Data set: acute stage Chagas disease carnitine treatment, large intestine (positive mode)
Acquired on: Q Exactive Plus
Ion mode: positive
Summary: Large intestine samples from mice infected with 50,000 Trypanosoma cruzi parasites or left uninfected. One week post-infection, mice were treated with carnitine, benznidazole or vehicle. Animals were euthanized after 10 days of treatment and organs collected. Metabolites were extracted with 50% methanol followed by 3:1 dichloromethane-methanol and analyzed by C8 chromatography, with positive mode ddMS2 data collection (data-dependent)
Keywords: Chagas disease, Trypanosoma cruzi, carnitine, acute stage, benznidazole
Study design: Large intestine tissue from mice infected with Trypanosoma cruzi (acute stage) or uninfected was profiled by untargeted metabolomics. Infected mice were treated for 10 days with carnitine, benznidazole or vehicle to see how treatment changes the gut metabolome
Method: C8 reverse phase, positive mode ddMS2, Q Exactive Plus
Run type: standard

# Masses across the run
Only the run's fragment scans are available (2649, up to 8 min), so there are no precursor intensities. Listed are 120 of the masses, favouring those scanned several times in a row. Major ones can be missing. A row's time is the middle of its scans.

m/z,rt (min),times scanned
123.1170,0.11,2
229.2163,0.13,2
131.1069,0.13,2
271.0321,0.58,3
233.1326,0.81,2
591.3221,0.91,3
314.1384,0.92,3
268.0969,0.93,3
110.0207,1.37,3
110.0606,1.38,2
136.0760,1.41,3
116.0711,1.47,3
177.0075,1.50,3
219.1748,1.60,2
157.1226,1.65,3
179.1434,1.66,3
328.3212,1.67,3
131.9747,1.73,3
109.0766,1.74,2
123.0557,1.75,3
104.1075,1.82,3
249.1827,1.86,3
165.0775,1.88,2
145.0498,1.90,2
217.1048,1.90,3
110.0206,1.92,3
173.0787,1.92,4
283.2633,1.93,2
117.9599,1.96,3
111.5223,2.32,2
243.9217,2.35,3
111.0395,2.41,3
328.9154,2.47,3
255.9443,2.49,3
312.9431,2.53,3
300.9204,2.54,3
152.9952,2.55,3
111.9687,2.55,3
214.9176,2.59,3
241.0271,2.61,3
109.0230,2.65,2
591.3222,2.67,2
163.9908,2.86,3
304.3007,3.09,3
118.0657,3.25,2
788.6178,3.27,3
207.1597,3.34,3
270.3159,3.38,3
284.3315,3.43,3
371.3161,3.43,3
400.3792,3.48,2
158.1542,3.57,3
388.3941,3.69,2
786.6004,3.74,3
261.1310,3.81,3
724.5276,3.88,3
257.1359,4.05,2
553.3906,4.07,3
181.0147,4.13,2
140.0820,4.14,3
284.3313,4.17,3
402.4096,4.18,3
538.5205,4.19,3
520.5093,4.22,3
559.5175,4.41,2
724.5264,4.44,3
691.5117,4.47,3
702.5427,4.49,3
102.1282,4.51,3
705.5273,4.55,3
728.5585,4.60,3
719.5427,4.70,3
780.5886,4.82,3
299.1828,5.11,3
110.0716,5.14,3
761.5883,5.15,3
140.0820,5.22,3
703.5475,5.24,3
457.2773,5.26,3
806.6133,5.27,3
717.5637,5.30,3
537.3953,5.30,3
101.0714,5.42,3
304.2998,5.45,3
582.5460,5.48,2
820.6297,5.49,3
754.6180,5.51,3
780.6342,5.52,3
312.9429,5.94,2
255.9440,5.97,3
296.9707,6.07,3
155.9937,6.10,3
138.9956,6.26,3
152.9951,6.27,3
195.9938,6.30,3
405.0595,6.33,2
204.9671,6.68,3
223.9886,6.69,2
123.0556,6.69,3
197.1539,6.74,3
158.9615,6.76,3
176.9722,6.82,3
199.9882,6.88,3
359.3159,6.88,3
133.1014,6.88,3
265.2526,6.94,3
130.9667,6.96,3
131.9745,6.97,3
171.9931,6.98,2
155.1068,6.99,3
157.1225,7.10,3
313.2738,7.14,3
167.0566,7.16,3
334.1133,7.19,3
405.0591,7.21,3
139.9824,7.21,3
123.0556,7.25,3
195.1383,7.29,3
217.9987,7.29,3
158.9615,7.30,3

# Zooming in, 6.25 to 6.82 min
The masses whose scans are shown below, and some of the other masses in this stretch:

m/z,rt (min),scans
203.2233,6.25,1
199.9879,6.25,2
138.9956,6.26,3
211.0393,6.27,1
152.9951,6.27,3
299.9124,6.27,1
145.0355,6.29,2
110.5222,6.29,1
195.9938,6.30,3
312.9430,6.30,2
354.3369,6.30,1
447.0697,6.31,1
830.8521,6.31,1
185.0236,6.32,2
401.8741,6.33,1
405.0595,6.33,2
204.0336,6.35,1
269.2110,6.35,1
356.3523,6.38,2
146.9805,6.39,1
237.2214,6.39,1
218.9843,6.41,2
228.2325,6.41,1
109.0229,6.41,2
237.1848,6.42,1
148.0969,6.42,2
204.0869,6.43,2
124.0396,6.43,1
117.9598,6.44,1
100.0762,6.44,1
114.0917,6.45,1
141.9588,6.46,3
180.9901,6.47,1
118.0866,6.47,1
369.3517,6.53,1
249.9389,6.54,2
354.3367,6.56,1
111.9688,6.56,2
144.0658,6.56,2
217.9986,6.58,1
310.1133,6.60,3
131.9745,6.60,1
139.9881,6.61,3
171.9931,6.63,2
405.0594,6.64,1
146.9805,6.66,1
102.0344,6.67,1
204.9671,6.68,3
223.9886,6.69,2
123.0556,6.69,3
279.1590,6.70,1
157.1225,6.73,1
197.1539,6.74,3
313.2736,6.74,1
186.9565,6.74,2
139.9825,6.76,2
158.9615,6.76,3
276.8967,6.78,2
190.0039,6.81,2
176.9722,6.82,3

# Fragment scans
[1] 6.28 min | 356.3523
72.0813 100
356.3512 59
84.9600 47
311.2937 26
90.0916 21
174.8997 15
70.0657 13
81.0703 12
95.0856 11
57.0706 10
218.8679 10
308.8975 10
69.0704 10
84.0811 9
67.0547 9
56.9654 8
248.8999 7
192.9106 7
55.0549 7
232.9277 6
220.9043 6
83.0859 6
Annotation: Small ions: 95.0856 C7H11+, 90.0916 C4H12NO+, 84.0811 C5H10N+, 83.0859 C6H11+, 81.0703 C6H9+, 72.0813 C4H10N+, 70.0657 C4H8N+, 69.0704 C5H9+, 67.0547 C5H7+, 57.0706 C4H9+, 55.0549 C4H7+.

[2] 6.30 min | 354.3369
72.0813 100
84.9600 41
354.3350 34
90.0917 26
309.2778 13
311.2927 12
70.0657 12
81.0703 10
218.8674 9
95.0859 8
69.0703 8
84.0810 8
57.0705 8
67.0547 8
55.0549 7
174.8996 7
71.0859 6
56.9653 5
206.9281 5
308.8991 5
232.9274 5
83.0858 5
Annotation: C22H44NO2+; most likely C22H43NO2 as [M+H]+. No structure assigned.
Fragment ions: 55.0549 C4H7+; 57.0705 C4H9+; 67.0547 C5H7+; 69.0703 C5H9+; 70.0657 C4H8N+; 71.0859 C5H11+; 72.0813 C4H10N+; 81.0703 C6H9+; 83.0858 C6H11+; 84.0810 C5H10N+; 90.0917 C4H12NO+; 95.0859 C7H11+; 354.3350 C22H44NO2+ precursor

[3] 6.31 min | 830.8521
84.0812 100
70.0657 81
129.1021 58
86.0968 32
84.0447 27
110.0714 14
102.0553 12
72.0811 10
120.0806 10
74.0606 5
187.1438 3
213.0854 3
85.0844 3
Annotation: Small ions: 120.0806 C8H10N+, 110.0714 C5H8N3+, 102.0553 C4H8NO2+, 86.0968 C5H12N+, 84.0812 C5H10N+, 84.0447 C4H6NO+, 72.0811 C4H10N+, 70.0657 C4H8N+. Commonly read as 86.0968 (leucine or isoleucine immonium), 84.0812 (lysine or pipecolate immonium), 84.0447 (glutamate or glutamine fragment), though other structures fit.

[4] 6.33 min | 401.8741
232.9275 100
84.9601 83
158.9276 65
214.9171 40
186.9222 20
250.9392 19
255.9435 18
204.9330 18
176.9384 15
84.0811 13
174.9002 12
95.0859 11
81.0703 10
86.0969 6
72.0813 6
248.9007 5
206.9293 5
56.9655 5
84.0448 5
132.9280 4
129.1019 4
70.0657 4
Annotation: Likely inorganic or metal-containing ion.

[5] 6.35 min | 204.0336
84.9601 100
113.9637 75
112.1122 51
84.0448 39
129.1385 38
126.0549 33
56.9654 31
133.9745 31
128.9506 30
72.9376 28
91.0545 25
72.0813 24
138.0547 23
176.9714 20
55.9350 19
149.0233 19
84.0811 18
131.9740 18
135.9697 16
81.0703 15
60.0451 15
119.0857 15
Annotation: Small ions: 84.0811 C5H10N+, 84.0448 C4H6NO+, 81.0703 C6H9+, 60.0451 C2H6NO+. Commonly read as 84.0811 (lysine or pipecolate immonium), 84.0448 (glutamate or glutamine fragment), though other structures fit.

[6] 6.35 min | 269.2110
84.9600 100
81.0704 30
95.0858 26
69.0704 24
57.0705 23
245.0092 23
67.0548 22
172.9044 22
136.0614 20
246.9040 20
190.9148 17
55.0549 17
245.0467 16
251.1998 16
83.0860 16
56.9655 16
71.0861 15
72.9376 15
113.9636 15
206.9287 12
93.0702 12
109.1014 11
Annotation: Composition C16H29O3+; not identified further. Much of the strong signal is not assigned to this ion.

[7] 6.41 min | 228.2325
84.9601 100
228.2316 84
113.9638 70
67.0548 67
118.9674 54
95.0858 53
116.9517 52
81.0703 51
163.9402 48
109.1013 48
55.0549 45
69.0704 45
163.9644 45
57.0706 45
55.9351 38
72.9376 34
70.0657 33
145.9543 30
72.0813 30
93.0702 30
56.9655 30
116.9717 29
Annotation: Ion formula probably C14H30NO+.

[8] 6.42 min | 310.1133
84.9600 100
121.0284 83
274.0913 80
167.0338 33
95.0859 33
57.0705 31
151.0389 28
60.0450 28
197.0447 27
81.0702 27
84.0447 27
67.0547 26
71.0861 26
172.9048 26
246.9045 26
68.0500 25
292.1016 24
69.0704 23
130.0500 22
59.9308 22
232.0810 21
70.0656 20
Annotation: C11H20NO9+; most likely C11H19NO9 as [M+H]+. No structure assigned.
Structure candidates for C11H19NO9 [M+H]+, most likely first: N-acetylneuraminate, CC(=O)NC1C(O)CC(O)(C(=O)O)OC1C(O)C(O)CO (14%); Aceneuramic acid, CC(=O)NC(C(O)CC(=O)C(=O)O)C(O)C(O)C(O)CO (5%); CC(=O)NC(C(O)C(O)CO)C1OC(O)(C(=O)O)CC1O (5%); CC(=O)NC1C(O)CC2(OC1C(O)C(O)CO)OC2(O)O (3%); none of these (73%)
Fragment ions: 57.0705 C4H9+; 60.0450 C2H6NO+; 67.0547 C5H7+; 68.0500 C4H6N+; 69.0704 C5H9+; 70.0656 C4H8N+; 71.0861 C5H11+; 81.0702 C6H9+; 84.0447 C4H6NO+; 95.0859 C7H11+; 121.0284 C7H5O2+; 130.0500 C5H8NO3+; 151.0389 C8H7O3+; 167.0338 C8H7O4+; 197.0447 C9H9O5+; 232.0810 C9H14NO6+

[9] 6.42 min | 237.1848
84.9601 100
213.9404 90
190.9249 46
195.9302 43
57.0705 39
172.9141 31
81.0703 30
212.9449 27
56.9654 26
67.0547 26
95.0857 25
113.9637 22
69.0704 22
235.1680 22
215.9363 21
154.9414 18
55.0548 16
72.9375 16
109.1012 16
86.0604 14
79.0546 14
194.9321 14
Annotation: C15H25O2+; most likely C15H24O2 as [M+H]+. No structure assigned. Much of the strong signal is not assigned to this ion.

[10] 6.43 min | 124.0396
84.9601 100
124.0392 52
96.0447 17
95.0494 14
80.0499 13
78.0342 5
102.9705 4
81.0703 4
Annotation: Composition C6H6NO2+; not identified further.

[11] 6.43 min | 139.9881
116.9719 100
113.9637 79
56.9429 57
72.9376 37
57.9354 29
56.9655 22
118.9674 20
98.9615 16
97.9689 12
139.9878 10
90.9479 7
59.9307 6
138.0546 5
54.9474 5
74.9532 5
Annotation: Likely inorganic or metal-containing ion.

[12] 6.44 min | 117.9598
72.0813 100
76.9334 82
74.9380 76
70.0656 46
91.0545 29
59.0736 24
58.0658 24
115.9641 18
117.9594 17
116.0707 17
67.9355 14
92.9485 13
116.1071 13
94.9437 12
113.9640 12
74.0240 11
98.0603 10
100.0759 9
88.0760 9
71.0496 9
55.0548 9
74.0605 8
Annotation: No confident match or formula.

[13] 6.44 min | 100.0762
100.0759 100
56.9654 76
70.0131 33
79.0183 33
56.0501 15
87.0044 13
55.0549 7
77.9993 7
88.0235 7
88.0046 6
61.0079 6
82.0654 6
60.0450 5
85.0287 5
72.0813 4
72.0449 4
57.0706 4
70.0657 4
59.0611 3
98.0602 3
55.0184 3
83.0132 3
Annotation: Ion formula probably C5H10NO+. This scan alone may not settle the call. Much of the strong signal is not assigned to this ion.

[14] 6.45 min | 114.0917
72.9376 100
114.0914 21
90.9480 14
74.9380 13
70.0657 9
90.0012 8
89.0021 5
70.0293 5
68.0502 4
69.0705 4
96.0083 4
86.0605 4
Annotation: Ion formula probably C6H12NO+. Much of the strong signal is not assigned to this ion.

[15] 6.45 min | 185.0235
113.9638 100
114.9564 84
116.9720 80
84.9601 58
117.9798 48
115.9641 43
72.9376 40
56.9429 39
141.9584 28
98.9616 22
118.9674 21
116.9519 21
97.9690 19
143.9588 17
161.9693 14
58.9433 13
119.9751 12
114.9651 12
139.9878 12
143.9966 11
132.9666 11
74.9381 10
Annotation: Likely inorganic or metal-containing ion.

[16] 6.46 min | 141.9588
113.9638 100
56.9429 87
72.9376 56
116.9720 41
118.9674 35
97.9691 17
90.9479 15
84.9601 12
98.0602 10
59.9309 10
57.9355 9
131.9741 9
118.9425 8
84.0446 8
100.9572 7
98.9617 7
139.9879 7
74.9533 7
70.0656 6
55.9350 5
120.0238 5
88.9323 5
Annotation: Likely inorganic or metal-containing ion.

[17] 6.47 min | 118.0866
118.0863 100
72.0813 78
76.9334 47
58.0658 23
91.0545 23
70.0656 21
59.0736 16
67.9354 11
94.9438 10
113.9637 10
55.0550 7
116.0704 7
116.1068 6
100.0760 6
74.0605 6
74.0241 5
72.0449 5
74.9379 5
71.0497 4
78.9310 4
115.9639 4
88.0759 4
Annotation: Composition C5H12NO2+; not identified further.
Fragment ions: 55.0550 C4H7+; 58.0658 C3H8N+; 70.0656 C4H8N+; 71.0497 C4H7O+; 72.0449 C3H6NO+; 72.0813 C4H10N+; 74.0241 C2H4NO2+; 74.0605 C3H8NO+; 88.0759 C4H10NO+; 100.0760 C5H10NO+; 118.0863 C5H12NO2+ precursor

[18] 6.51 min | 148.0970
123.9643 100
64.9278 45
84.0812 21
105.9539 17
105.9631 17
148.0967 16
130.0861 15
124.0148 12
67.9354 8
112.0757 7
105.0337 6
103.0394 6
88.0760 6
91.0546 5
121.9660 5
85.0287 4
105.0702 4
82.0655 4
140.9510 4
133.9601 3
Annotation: Composition C6H14NO3+; not identified further. Much of the strong signal is not assigned to this ion.

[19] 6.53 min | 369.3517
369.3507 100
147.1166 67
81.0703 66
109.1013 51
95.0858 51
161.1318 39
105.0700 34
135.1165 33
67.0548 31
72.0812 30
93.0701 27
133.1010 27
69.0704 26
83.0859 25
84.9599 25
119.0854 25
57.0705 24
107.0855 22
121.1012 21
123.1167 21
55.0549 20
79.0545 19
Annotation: Composition C27H45+; not identified further.
Structure candidates, most likely first: Cholestan-3-One, CC(C)CCCC(C)C1CCC2C3CCC4CC(=O)CCC4(C)C3CCC12C as [M+H-H2O]+ (18%); 5-beta-cholestan-3-beta,6-beta-diol, CC(C)CCCC(C)C1CCC2C3CC(O)C4CC(O)CCC4(C)C3CCC12C as [M+H-2H2O]+ (7%); 5beta-cholestane-3alpha,7alpha-diol, CC(C)CCCC(C)C1CCC2C3C(O)CC4CC(O)CCC4(C)C3CCC12C as [M+H-2H2O]+ (6%); 5alpha-Hydroxycholesterol, CC(C)CCCC(C)C1CCC2C3CCC4(O)CC(O)CCC4(C)C3CCC12C as [M+H-2H2O]+ (6%); CC(C)CCCC(C)C1CCC2C3CCC4CC(O)CC(O)C4(C)C3CCC12C as [M+H-2H2O]+ (5%); none of these (58%)
Fragment ions: 55.0549 C4H7+; 57.0705 C4H9+; 67.0548 C5H7+; 69.0704 C5H9+; 79.0545 C6H7+; 81.0703 C6H9+; 83.0859 C6H11+; 93.0701 C7H9+; 95.0858 C7H11+; 105.0700 C8H9+; 107.0855 C8H11+; 109.1013 C8H13+; 119.0854 C9H11+; 121.1012 C9H13+; 123.1167 C9H15+; 133.1010 C10H13+; 135.1165 C10H15+; 147.1166 C11H15+; 161.1318 C12H17+; 369.3507 C27H45+ precursor

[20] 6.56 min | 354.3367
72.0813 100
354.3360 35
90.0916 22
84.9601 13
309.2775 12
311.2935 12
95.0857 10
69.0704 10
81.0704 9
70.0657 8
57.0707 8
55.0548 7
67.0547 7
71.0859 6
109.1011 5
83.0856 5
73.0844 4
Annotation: C22H44NO2+; most likely C22H43NO2 as [M+H]+. No structure assigned.
Fragment ions: 55.0548 C4H7+; 57.0707 C4H9+; 67.0547 C5H7+; 69.0704 C5H9+; 70.0657 C4H8N+; 71.0859 C5H11+; 72.0813 C4H10N+; 81.0704 C6H9+; 83.0856 C6H11+; 90.0916 C4H12NO+; 95.0857 C7H11+; 109.1011 C8H13+; 311.2935 C20H39O2+; 354.3360 C22H44NO2+ precursor

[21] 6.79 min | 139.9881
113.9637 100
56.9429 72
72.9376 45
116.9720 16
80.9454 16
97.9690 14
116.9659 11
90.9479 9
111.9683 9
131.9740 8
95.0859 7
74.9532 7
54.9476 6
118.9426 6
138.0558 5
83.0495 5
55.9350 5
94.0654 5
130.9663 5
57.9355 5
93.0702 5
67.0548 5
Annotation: Likely inorganic or metal-containing ion.

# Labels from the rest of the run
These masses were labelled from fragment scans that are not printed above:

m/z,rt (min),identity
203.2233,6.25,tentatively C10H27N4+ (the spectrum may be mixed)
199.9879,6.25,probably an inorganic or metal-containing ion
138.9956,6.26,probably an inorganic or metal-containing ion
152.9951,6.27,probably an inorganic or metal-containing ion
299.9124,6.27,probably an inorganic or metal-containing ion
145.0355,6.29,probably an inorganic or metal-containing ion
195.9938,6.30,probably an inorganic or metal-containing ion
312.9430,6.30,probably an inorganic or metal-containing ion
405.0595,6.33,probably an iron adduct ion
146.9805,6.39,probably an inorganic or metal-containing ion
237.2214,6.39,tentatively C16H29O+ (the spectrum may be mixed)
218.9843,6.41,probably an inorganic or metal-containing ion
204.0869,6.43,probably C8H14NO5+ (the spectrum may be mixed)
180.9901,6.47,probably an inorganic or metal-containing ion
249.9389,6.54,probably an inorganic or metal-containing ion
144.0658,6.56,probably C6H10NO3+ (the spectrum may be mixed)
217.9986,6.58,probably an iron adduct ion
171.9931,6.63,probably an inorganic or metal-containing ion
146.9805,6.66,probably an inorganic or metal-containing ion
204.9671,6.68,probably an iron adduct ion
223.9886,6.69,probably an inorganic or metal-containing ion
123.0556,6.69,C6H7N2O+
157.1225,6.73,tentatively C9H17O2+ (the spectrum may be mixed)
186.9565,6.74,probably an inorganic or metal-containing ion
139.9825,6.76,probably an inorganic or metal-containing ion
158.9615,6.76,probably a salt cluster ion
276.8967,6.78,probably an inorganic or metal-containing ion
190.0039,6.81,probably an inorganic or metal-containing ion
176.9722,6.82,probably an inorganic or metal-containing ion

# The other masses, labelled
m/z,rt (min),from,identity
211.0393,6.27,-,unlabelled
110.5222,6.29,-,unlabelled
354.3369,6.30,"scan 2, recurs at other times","probably C22H43NO2 [M+H]+ (perhaps background, or a peak's tail)"
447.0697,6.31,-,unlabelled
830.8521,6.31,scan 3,unlabelled
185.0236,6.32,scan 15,probably an inorganic or metal-containing ion
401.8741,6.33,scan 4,probably an inorganic or metal-containing ion
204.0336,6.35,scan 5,unlabelled
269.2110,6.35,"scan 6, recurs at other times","probably C16H29O3+ (the spectrum may be mixed) (perhaps background, or a peak's tail)"
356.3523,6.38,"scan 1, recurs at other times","unlabelled (perhaps background, or a peak's tail)"
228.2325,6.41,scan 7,tentatively C14H30NO+
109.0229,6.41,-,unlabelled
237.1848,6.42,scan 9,probably C15H24O2 [M+H]+ (the spectrum may be mixed)
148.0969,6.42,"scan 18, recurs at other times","probably C6H14NO3+ (the spectrum may be mixed) (perhaps background, or a peak's tail)"
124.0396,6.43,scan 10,probably C6H6NO2+
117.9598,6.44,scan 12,unlabelled
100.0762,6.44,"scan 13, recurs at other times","tentatively C5H10NO+ (the spectrum may be mixed) (perhaps background, or a peak's tail)"
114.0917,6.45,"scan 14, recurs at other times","tentatively C6H12NO+ (the spectrum may be mixed) (perhaps background, or a peak's tail)"
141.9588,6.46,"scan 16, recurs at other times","probably an inorganic or metal-containing ion (perhaps background, or a peak's tail)"
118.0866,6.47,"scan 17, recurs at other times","C5H12NO2+ (perhaps background, or a peak's tail)"
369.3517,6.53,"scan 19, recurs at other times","C27H45+ (perhaps background, or a peak's tail)"
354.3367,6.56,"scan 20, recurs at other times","probably C22H43NO2 [M+H]+ (perhaps background, or a peak's tail)"
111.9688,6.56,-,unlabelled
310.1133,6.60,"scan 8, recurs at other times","probably C11H19NO9 [M+H]+ (perhaps background, or a peak's tail)"
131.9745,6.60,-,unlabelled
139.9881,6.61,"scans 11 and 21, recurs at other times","probably an inorganic or metal-containing ion (perhaps background, or a peak's tail)"
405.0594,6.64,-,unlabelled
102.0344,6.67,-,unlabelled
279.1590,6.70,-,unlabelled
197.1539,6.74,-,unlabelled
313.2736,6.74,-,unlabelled